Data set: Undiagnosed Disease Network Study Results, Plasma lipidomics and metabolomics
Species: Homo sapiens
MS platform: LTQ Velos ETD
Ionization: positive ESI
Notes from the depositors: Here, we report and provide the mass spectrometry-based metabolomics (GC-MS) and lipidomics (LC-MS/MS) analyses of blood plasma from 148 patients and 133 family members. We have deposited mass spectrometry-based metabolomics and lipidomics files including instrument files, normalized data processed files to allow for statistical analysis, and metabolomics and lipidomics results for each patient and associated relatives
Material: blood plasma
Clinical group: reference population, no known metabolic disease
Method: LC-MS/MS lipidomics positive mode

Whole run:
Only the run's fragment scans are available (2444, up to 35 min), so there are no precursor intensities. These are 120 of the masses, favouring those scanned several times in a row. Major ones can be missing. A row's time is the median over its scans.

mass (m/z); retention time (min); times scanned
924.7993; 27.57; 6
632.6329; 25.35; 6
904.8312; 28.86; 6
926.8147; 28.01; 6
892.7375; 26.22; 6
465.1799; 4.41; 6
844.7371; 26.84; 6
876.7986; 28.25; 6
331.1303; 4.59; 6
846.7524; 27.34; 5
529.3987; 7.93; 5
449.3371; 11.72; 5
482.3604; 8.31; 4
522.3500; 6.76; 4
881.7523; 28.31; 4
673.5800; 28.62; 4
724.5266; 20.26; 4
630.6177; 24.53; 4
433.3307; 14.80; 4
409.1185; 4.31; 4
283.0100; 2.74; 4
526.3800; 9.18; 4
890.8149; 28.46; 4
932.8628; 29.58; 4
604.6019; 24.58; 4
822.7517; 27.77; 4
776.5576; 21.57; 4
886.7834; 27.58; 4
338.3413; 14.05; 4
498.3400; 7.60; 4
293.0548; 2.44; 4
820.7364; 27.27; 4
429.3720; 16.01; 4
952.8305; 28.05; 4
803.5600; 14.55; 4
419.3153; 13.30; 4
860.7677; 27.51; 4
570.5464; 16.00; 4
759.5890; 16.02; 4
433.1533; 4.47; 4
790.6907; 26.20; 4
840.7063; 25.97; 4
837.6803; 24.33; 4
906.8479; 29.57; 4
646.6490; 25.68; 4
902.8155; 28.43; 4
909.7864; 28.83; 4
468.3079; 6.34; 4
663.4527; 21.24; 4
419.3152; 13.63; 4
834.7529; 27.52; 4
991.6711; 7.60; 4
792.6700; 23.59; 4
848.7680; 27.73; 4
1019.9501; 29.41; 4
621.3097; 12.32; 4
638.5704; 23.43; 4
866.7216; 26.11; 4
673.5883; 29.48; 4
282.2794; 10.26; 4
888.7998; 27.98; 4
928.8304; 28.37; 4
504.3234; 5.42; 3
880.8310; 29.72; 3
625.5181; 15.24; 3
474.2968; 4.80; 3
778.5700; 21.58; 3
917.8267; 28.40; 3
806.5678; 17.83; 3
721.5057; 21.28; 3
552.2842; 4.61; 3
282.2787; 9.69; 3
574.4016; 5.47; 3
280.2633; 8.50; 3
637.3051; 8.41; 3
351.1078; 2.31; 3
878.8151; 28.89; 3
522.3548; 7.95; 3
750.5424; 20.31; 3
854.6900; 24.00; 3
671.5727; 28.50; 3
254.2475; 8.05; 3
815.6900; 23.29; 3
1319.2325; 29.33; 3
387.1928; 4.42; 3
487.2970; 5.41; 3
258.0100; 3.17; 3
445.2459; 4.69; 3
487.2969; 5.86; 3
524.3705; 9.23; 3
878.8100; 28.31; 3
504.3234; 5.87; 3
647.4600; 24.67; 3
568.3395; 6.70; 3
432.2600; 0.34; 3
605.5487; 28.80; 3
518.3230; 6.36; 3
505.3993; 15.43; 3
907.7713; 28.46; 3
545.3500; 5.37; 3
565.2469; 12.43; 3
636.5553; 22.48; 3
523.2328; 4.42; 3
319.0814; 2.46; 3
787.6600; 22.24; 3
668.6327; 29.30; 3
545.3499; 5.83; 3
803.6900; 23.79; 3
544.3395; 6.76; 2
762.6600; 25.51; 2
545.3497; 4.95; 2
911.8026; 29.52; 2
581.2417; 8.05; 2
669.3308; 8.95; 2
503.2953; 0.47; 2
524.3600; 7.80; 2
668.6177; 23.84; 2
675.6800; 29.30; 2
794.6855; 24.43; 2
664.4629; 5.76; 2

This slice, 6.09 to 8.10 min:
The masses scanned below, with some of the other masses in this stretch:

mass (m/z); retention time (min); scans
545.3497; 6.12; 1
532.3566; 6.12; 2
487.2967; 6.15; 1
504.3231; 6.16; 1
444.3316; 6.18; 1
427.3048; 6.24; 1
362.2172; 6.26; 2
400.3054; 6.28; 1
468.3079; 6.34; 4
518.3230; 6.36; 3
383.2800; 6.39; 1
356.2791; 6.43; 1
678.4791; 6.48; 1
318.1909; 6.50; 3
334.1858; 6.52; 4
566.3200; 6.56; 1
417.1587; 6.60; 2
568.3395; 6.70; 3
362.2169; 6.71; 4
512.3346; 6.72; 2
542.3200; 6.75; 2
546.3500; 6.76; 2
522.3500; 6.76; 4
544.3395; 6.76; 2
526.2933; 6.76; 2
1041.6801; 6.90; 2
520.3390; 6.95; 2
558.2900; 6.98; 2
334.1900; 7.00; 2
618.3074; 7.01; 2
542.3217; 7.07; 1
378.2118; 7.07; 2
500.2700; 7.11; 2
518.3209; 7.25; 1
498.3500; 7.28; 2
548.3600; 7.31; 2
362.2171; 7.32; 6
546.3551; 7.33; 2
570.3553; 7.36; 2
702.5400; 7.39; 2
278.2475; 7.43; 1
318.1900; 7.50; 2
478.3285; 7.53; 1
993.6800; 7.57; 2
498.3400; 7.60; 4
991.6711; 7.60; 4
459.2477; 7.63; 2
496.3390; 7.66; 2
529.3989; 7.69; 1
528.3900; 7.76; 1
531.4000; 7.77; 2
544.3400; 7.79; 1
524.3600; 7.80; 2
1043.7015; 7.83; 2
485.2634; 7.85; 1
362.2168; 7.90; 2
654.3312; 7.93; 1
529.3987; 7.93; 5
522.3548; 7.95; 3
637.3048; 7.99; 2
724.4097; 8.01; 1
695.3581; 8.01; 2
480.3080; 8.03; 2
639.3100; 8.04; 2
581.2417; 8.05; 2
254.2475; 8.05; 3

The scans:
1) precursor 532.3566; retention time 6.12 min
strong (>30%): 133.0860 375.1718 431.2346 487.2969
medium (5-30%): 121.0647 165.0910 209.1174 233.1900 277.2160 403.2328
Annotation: Low-mass fragments fit 133.0860 C6H13O3+, 121.0647 C8H9O+. Commonly read as 133.0860 (polyethylene glycol unit), though other structures fit. Candidate ion formulas, none certain: C30H50N3O3S+, score 0.09.

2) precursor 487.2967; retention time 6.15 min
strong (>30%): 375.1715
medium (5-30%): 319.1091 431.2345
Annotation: [M+H]+ of C29H43O4P; best candidate, uncertain: CC(C)(C)c1cc2c(c(C(C)(C)C)c1)OP(=O)(O)Oc1c(cc(C(C)(C)C)cc1C(C)(C)C)C2. (p = 0.53). Class: Organic phosphoric acids and derivatives.
Peak assignments: 319.1091 C17H20O4P+ | 375.1715 C21H28O4P+ | 431.2345 C25H36O4P+ loss of C4H8
Candidates for C29H43O4P [M+H]+, with the chance of each: CC(C)(C)c1cc2c(c(C(C)(C)C)c1)OP(=O)(O)Oc1c(cc(C(C)(C)C)cc1C(C)(C)C)C2, p=53% | CC(C)(C)c1ccc2c(C(C)(C)C)c1Cc1c(C(C)(C)C)ccc(c1C(C)(C)C)OP(=O)(O)O2, p=4% | COP1(=O)Oc2c(cc(C(C)(C)C)cc2C(C)(C)C)-c2cc(C(C)(C)C)cc(C(C)(C)C)c2O1, p=4% | CC(C)(C)c1cc2c(c(C(C)(C)C)c1)Cc1c(cc(C(C)(C)C)cc1C(C)(C)C)OP(=O)(O)O2, p=4% | not listed, p=35%

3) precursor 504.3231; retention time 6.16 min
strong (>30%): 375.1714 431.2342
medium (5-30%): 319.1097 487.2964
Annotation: Comes out with scan 2, and the two masses fit one molecule, C29H43O4P, as [M+H]+ there and [M+NH4]+ here. That would make the ion C29H47NO4P+.
Peak assignments: 319.1097 C17H20O4P+ | 375.1714 C21H28O4P+ | 431.2342 C25H36O4P+ loss of C4H11N | 487.2964 C29H44O4P+ loss of NH3
Candidates for C29H43O4P [M+NH4]+, with the chance of each: CC(C)(C)c1cc2c(c(C(C)(C)C)c1)OP(=O)(O)Oc1c(cc(C(C)(C)C)cc1C(C)(C)C)C2, p=47% | not listed, p=53%

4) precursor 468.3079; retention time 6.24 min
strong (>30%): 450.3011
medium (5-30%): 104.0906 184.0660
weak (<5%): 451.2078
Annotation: Composition C22H47NO7P+; not identified further. A better scan would help confirm this.

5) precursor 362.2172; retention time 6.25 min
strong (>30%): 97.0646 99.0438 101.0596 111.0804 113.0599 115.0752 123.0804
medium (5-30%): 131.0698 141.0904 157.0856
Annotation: Likely formula C17H28O7 ([M+NH4]+, ion C17H32NO7+). (p = 0.78).
Peak assignments: 97.0646 C6H9O+ | 99.0438 C5H7O2+ | 101.0596 C5H9O2+ | 111.0804 C7H11O+ | 113.0599 C6H9O2+ | 115.0752 C6H11O2+ | 123.0804 C8H11O+ | 131.0698 C6H11O3+ | 141.0904 C8H13O2+ | 157.0856 C8H13O3+

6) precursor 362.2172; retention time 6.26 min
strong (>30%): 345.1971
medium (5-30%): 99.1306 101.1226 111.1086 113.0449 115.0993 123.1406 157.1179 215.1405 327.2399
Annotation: Composition C17H32NO7+; not identified further. A better scan would help confirm this.

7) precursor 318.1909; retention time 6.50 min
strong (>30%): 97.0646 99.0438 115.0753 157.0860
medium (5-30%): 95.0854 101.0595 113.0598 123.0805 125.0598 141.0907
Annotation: Likely formula C15H24O6 ([M+NH4]+, ion C15H28NO6+). (p = 0.88).
Peak assignments: 95.0854 C7H11+ | 97.0646 C6H9O+ | 99.0438 C5H7O2+ | 101.0595 C5H9O2+ | 113.0598 C6H9O2+ | 115.0753 C6H11O2+ | 123.0805 C8H11O+ | 125.0598 C7H9O2+ | 141.0907 C8H13O2+ | 157.0860 C8H13O3+
Candidates for C15H24O6 [M+NH4]+, with the chance of each: CC=COC1C(C2COC(C)(C)O2)OC2OC(C)(C)OC21, p=11% | not listed, p=89%

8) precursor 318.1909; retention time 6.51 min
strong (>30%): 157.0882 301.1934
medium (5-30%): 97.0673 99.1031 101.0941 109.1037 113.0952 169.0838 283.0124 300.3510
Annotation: Composition C15H28NO6+; not identified further. A better scan would help confirm this.

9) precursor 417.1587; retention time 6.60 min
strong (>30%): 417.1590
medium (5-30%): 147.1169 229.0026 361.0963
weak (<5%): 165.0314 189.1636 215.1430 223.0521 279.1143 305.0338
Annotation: Tentatively CC(C)(C)c1ccc(OP2OCC3(COP(O)OC3)CO2)c(C(C)(C)C)c1 or a related isomer (C19H30O6P2, [M+H]+). (p = 0.51).
Peak assignments: 147.1169 C11H15+ | 189.1636 C14H21+ | 215.1430 C15H19O+ | 223.0521 C11H12O3P+ | 229.0026 C5H11O6P2+ | 279.1143 C15H20O3P+ | 305.0338 C11H15O6P2+ | 361.0963 C15H23O6P2+ loss of C4H8 | 417.1590 precursor
Candidates for C19H30O6P2 [M+H]+, with the chance of each: CC(C)(C)c1ccc(OP2OCC3(COP(O)OC3)CO2)c(C(C)(C)C)c1, p=35% | not listed, p=65%

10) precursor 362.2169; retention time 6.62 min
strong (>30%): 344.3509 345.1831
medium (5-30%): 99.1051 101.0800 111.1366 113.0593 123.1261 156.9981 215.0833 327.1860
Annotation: Composition C17H32NO7+; not identified further. A better scan would help confirm this.

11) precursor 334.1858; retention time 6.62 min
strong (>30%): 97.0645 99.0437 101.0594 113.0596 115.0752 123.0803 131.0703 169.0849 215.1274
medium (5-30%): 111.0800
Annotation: Ion formula probably C15H28NO7+. This spectrum alone may not be enough to confirm it. (p = 0.81).
Peak assignments: 97.0645 C6H9O+ | 99.0437 C5H7O2+ | 101.0594 C5H9O2+ | 111.0800 C7H11O+ | 113.0596 C6H9O2+ | 115.0752 C6H11O2+ | 123.0803 C8H11O+ | 131.0703 C6H11O3+ | 169.0849 C9H13O3+ | 215.1274 C11H19O4+

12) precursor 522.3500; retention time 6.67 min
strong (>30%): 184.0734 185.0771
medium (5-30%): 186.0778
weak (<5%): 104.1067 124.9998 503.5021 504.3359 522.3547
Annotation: Candidate ion formulas, none certain: C26H49N3NaO6+, score 0.27.

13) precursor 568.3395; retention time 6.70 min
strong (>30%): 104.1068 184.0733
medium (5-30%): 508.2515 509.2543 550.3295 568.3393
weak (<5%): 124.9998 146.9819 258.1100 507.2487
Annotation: Tentatively the lipid LPC 22:6 (C30H50NO7P, [M+H]+). (p = 0.56).
Peak assignments: 104.1068 C5H14NO+ | 184.0733 C5H15NO4P+ | 550.3295 C30H49NO6P+ loss of H2O | 568.3393 precursor

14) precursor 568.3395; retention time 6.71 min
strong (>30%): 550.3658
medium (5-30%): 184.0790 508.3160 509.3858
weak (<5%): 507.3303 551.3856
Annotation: Composition C30H51NO7P+; not identified further. A better scan would help confirm this. Much of the strong signal is not assigned to this ion.

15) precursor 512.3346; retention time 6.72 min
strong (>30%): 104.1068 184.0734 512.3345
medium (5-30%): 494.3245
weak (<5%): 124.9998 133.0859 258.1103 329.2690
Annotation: Tentatively the lipid LPC 16:0;O (C24H50NO8P, [M+H]+). (p = 0.97).
Peak assignments: 104.1068 C5H14NO+ | 184.0734 C5H15NO4P+ | 258.1103 C8H21NO6P+ | 494.3245 C24H49NO7P+ loss of H2O | 512.3345 precursor

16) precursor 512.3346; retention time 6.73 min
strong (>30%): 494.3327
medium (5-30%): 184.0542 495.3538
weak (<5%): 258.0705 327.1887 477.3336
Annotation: Composition C24H51NO8P+; not identified further. A better scan would help confirm this. Much of the strong signal is not assigned to this ion.

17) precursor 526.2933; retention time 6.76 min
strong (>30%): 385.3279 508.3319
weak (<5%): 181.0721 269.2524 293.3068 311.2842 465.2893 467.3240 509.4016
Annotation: Composition C27H45NO7P+; not identified further. A better scan would help confirm this.

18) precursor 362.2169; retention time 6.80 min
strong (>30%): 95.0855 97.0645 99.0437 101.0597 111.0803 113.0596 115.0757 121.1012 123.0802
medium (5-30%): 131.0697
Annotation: Likely formula C17H28O7 ([M+NH4]+, ion C17H32NO7+). (p = 0.76).
Peak assignments: 95.0855 C7H11+ | 97.0645 C6H9O+ | 99.0437 C5H7O2+ | 101.0597 C5H9O2+ | 111.0803 C7H11O+ | 113.0596 C6H9O2+ | 115.0757 C6H11O2+ | 121.1012 C9H13+ | 123.0802 C8H11O+ | 131.0697 C6H11O3+

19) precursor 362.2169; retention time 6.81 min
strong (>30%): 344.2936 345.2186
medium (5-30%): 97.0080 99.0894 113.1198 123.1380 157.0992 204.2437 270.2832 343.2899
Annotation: Composition C17H32NO7+; not identified further. A better scan would help confirm this.

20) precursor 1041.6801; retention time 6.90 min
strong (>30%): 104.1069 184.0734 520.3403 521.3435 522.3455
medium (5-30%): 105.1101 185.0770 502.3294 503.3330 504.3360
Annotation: Ion formula probably C52H101N2O14P2+. What was isolated is the M+2 isotope of that ion. (p = 0.77)

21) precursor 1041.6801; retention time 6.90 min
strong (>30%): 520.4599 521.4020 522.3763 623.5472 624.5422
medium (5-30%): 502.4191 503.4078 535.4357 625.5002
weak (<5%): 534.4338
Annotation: Ion formula probably C52H101N2O14P2+. What was isolated is the M+2 isotope of that ion.

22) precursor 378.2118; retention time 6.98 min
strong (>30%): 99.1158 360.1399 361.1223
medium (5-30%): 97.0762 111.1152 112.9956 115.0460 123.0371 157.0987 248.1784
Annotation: Ion formula probably C17H32NO8+. A better scan would help confirm this.

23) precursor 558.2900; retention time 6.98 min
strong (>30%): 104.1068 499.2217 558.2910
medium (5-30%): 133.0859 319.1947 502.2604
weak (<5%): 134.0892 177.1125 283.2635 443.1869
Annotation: Low-mass fragments fit 133.0859 C6H13O3+, 104.1068 C5H14NO+. Commonly read as 104.1068 (choline), though other structures fit.

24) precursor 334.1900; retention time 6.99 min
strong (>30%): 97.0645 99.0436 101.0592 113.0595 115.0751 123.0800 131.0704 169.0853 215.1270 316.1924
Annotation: Low-mass fragments fit 131.0704 C6H11O3+, 115.0751 C6H11O2+, 113.0595 C6H9O2+.

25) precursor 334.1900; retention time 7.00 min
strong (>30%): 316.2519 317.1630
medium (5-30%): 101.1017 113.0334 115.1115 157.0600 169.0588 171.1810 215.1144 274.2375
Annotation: Precursor loses NH3 to 317.1630. Low-mass fragments fit 157.0600 C6H9N2O3+, 115.1115 C7H15O+.

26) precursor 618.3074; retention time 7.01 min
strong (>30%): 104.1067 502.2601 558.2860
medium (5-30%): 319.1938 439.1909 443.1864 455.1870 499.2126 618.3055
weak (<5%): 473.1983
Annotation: Precursor loses C2H4O2 to 558.2860. Low-mass fragments fit 104.1067 C5H14NO+. Commonly read as 104.1067 (choline), though other structures fit.

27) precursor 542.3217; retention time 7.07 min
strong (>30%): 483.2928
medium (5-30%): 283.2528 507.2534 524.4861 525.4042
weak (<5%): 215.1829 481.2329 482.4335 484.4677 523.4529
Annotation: Composition C26H50NNaO7P+; not identified further. A better scan would help confirm this. Much of the strong signal is not assigned to this ion.

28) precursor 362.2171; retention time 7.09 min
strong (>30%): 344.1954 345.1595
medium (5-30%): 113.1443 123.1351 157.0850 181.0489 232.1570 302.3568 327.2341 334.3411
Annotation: Composition C17H32NO7+; not identified further. A better scan would help confirm this.

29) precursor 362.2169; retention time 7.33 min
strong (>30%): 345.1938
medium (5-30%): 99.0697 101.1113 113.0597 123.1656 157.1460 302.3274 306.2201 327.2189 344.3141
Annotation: Ion formula probably C17H32NO7+. A better scan would help confirm this.

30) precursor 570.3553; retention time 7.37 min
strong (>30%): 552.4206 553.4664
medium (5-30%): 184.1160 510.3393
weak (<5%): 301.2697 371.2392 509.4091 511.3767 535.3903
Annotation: Composition C30H53NO7P+; not identified further. A better scan would help confirm this. Much of the strong signal is not assigned to this ion.

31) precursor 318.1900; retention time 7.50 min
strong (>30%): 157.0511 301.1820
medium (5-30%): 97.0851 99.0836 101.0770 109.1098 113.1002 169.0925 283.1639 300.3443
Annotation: Composition C15H28NO6+; not identified further. A better scan would help confirm this. Much of the strong signal is not assigned to this ion.

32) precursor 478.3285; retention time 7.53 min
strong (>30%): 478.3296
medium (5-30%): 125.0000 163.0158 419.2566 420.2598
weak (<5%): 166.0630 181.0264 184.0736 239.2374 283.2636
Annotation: Probably LPC O-16:2, C24H48NO6P, as [M+H]+. (p = 0.74).
Peak assignments: 125.0000 C2H6O4P+ | 163.0158 C5H8O4P+ | 181.0264 C5H10O5P+ | 184.0736 C5H15NO4P+ | 239.2374 C16H31O+ | 283.2636 C18H35O2+ | 419.2566 C21H40O6P+ loss of C3H9N | 478.3296 precursor

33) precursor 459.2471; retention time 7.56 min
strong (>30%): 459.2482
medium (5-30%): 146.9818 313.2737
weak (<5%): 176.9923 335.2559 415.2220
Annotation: Tentatively C=COP(=O)(O)OCC(O)COC(=O)CCCCCCCCCCCCCCC or a related isomer (C21H41O7P, [M+Na]+). (p = 0.51). Class: Glycerophospholipids.
Peak assignments: 146.9818 C2H5NaO4P+ | 313.2737 C19H37O3+ | 415.2220 C19H37NaO6P+ loss of C2H4O | 459.2482 precursor
Candidates for C21H41O7P [M+Na]+, with the chance of each: C=COP(=O)(O)OCC(O)COC(=O)CCCCCCCCCCCCCCC, p=25% | CCCCCCCCCCCCCCCC(=O)OCC(O)COP1(=O)OCCO1 (in silico), p=10% | not listed, p=65%

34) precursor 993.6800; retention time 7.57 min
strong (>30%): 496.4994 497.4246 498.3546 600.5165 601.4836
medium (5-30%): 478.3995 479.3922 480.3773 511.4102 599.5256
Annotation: Ion formula probably C48H101N2O14P2+. What was isolated is the M+2 isotope of that ion. (p = 0.58)

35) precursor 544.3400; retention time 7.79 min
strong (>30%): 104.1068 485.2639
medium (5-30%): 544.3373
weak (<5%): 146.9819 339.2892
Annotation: Probably LPC 20:4, C28H50NO7P, as [M+H]+. (p = 0.87).
Peak assignments: 104.1068 C5H14NO+ | 485.2639 C25H42O7P+ loss of C3H9N | 544.3373 precursor

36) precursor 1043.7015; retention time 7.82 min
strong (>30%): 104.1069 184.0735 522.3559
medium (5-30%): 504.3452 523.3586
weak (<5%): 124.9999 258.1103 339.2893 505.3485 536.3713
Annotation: Composition C52H105N2O14P2+; not identified further. (p = 0.99).
Peak assignments: 104.1069 C5H14NO+ | 184.0735 C5H15NO4P+

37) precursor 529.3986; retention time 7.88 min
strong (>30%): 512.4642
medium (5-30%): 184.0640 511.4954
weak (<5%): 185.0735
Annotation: Ion formula probably C32H53N2O4+. A better scan would help confirm this. Much of the strong signal is not assigned to this ion.

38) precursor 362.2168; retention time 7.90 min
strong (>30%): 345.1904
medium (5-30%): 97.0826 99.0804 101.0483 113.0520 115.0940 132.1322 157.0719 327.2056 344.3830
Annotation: Likely formula C17H28O7 ([M+NH4]+, ion C17H32NO7+). A better scan would help confirm this. (p = 0.75).
Peak assignments: 99.0804 C6H11O+ | 345.1904 C17H29O7+ loss of NH3

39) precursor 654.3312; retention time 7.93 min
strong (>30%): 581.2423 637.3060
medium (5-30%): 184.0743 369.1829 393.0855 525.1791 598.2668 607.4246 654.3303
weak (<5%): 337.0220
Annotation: Ion formula probably C33H54NO8P2+. (p = 0.58).
Peak assignments: 369.1829 C19H30O5P+ | 393.0855 C15H23O8P2+ | 525.1791 C25H35O8P2+ | 581.2423 C29H43O8P2+ loss of C4H11N | 598.2668 C29H46NO8P2+ loss of C4H8 | 637.3060 C33H51O8P2+ loss of NH3 | 654.3303 precursor
Candidates for C33H50O8P2 [M+NH4]+, with the chance of each: CC(C)(C)c1ccc(OP2(=O)OCC3(CO2)COP(=O)(Oc2ccc(C(C)(C)C)cc2C(C)(C)C)OC3)c(C(C)(C)C)c1, p=33% | not listed, p=67%

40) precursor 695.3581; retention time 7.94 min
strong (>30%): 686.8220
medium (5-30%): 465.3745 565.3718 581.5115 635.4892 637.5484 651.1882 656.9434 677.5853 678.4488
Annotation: Ion formula probably C35H57N2O8P2+. This ion alone may not settle the call. Much of the strong signal is not assigned to this ion.

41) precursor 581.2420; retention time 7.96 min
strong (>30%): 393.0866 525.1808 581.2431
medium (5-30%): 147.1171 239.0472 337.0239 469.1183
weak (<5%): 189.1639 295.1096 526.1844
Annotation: Precursor loses C4H8 to 525.1808. Low-mass fragments fit 147.1171 C11H15+.

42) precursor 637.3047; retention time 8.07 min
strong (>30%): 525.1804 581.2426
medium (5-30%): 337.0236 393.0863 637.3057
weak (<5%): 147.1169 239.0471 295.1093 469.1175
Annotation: Ion formula probably C33H51O8P2+. This ion alone may not settle the call. (p = 0.71).
Peak assignments: 337.0236 C11H15O8P2+ | 393.0863 C15H23O8P2+ | 469.1175 C21H27O8P2+ | 525.1804 C25H35O8P2+ | 581.2426 C29H43O8P2+ loss of C4H8 | 637.3057 precursor

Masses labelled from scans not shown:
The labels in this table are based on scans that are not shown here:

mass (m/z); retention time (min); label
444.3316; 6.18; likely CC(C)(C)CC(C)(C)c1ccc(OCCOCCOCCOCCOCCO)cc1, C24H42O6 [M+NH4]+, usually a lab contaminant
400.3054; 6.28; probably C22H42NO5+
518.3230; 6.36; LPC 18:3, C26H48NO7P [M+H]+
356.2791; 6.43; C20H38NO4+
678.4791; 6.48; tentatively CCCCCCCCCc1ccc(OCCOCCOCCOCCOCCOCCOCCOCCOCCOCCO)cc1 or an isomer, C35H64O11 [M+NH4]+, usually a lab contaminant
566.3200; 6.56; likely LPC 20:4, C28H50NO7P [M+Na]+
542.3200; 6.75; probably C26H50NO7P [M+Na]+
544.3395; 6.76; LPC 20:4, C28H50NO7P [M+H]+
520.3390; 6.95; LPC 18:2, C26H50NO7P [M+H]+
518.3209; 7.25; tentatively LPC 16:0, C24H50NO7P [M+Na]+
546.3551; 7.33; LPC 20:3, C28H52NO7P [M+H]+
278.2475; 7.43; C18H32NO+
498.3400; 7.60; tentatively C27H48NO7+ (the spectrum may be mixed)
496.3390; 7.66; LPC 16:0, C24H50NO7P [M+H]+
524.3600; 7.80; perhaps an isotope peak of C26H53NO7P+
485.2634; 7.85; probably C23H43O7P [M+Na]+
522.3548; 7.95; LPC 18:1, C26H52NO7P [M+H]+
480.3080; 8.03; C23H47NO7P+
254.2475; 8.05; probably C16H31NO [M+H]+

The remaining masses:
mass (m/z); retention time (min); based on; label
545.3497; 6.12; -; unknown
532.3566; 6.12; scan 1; unknown
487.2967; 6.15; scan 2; tentatively CC(C)(C)c1cc2c(c(C(C)(C)C)c1)OP(=O)(O)Oc1c(cc(C(C)(C)C)cc1C(C)(C)C)C2, C29H43O4P [M+H]+, usually a lab contaminant
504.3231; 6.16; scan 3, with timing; probably [M+NH4]+ of the molecule that gives 487.2967 (C29H43O4P), usually a lab contaminant
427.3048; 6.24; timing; probably [M+H]+ of the molecule that gives 444.3316 (likely CC(C)(C)CC(C)(C)c1ccc(OCCOCCOCCOCCOCCO)cc1), usually a lab contaminant
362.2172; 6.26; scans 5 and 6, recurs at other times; probably C17H28O7 [M+NH4]+ (perhaps background, or a peak's tail)
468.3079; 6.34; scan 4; probably C22H47NO7P+
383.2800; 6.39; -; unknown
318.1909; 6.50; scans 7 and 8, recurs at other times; probably C15H24O6 [M+NH4]+ (perhaps background, or a peak's tail)
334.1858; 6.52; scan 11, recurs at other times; tentatively C15H28NO7+ (perhaps background, or a peak's tail)
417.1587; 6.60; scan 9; tentatively CC(C)(C)c1ccc(OP2OCC3(COP(O)OC3)CO2)c(C(C)(C)C)c1 or an isomer, C19H30O6P2 [M+H]+, usually a lab contaminant
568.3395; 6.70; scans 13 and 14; tentatively LPC 22:6, C30H50NO7P [M+H]+
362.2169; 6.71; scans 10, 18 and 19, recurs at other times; probably C17H28O7 [M+NH4]+ (perhaps background, or a peak's tail)
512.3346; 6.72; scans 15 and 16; tentatively LPC 16:0;O, C24H50NO8P [M+H]+
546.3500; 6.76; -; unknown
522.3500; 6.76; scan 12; unknown
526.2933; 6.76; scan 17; probably C27H45NO7P+
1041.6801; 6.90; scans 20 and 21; perhaps an isotope peak of C52H101N2O14P2+
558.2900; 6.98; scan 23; unknown
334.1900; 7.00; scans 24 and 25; unknown
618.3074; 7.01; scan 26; unknown
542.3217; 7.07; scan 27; probably C26H50NNaO7P+ (the spectrum may be mixed)
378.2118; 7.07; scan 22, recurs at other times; tentatively C17H32NO8+ (perhaps background, or a peak's tail)
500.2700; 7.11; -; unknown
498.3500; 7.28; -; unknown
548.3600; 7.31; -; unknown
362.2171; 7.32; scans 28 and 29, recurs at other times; probably C17H32NO7+ (perhaps background, or a peak's tail)
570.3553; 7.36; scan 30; probably C30H53NO7P+ (the spectrum may be mixed)
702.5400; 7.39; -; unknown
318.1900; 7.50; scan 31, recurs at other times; probably C15H28NO6+ (the spectrum may be mixed) (perhaps background, or a peak's tail)
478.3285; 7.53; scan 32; likely LPC O-16:2, C24H48NO6P [M+H]+
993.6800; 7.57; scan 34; perhaps an isotope peak of C48H101N2O14P2+
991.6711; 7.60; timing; probably [2M+H]+ of the molecule that gives 496.3390 (LPC 16:0)
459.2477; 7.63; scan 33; tentatively C=COP(=O)(O)OCC(O)COC(=O)CCCCCCCCCCCCCCC or an isomer, C21H41O7P [M+Na]+
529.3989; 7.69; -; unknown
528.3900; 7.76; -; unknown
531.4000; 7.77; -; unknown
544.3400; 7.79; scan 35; likely LPC 20:4, C28H50NO7P [M+H]+
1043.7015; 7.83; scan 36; C52H105N2O14P2+
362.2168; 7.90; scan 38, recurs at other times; probably C17H28O7 [M+NH4]+ (perhaps background, or a peak's tail)
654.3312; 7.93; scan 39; tentatively C33H54NO8P2+
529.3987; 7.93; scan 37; tentatively C32H53N2O4+ (the spectrum may be mixed)
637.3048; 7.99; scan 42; tentatively C33H51O8P2+
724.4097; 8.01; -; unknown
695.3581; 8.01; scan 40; tentatively C35H57N2O8P2+ (the spectrum may be mixed)
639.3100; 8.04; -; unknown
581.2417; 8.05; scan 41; unknown

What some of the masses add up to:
- At 6.15 min, 2 masses probably come from one molecule, tentatively CC(C)(C)c1cc2c(c(C(C)(C)C)c1)OP(=O)(O)Oc1c(cc(C(C)(C)C)cc1C(C)(C)C)C2 (C29H43O4P), usually a lab contaminant: 487.2967 [M+H]+ and 504.3231 [M+NH4]+.
- At 6.18 min, 2 masses probably come from one molecule, likely CC(C)(C)CC(C)(C)c1ccc(OCCOCCOCCOCCOCCO)cc1 (C24H42O6), usually a lab contaminant: 444.3316 [M+NH4]+ and 427.3048 [M+H]+.
- At 7.66 min, 2 masses probably come from one molecule, LPC 16:0 (C24H50NO7P): 496.3390 [M+H]+ and 991.6711 [2M+H]+.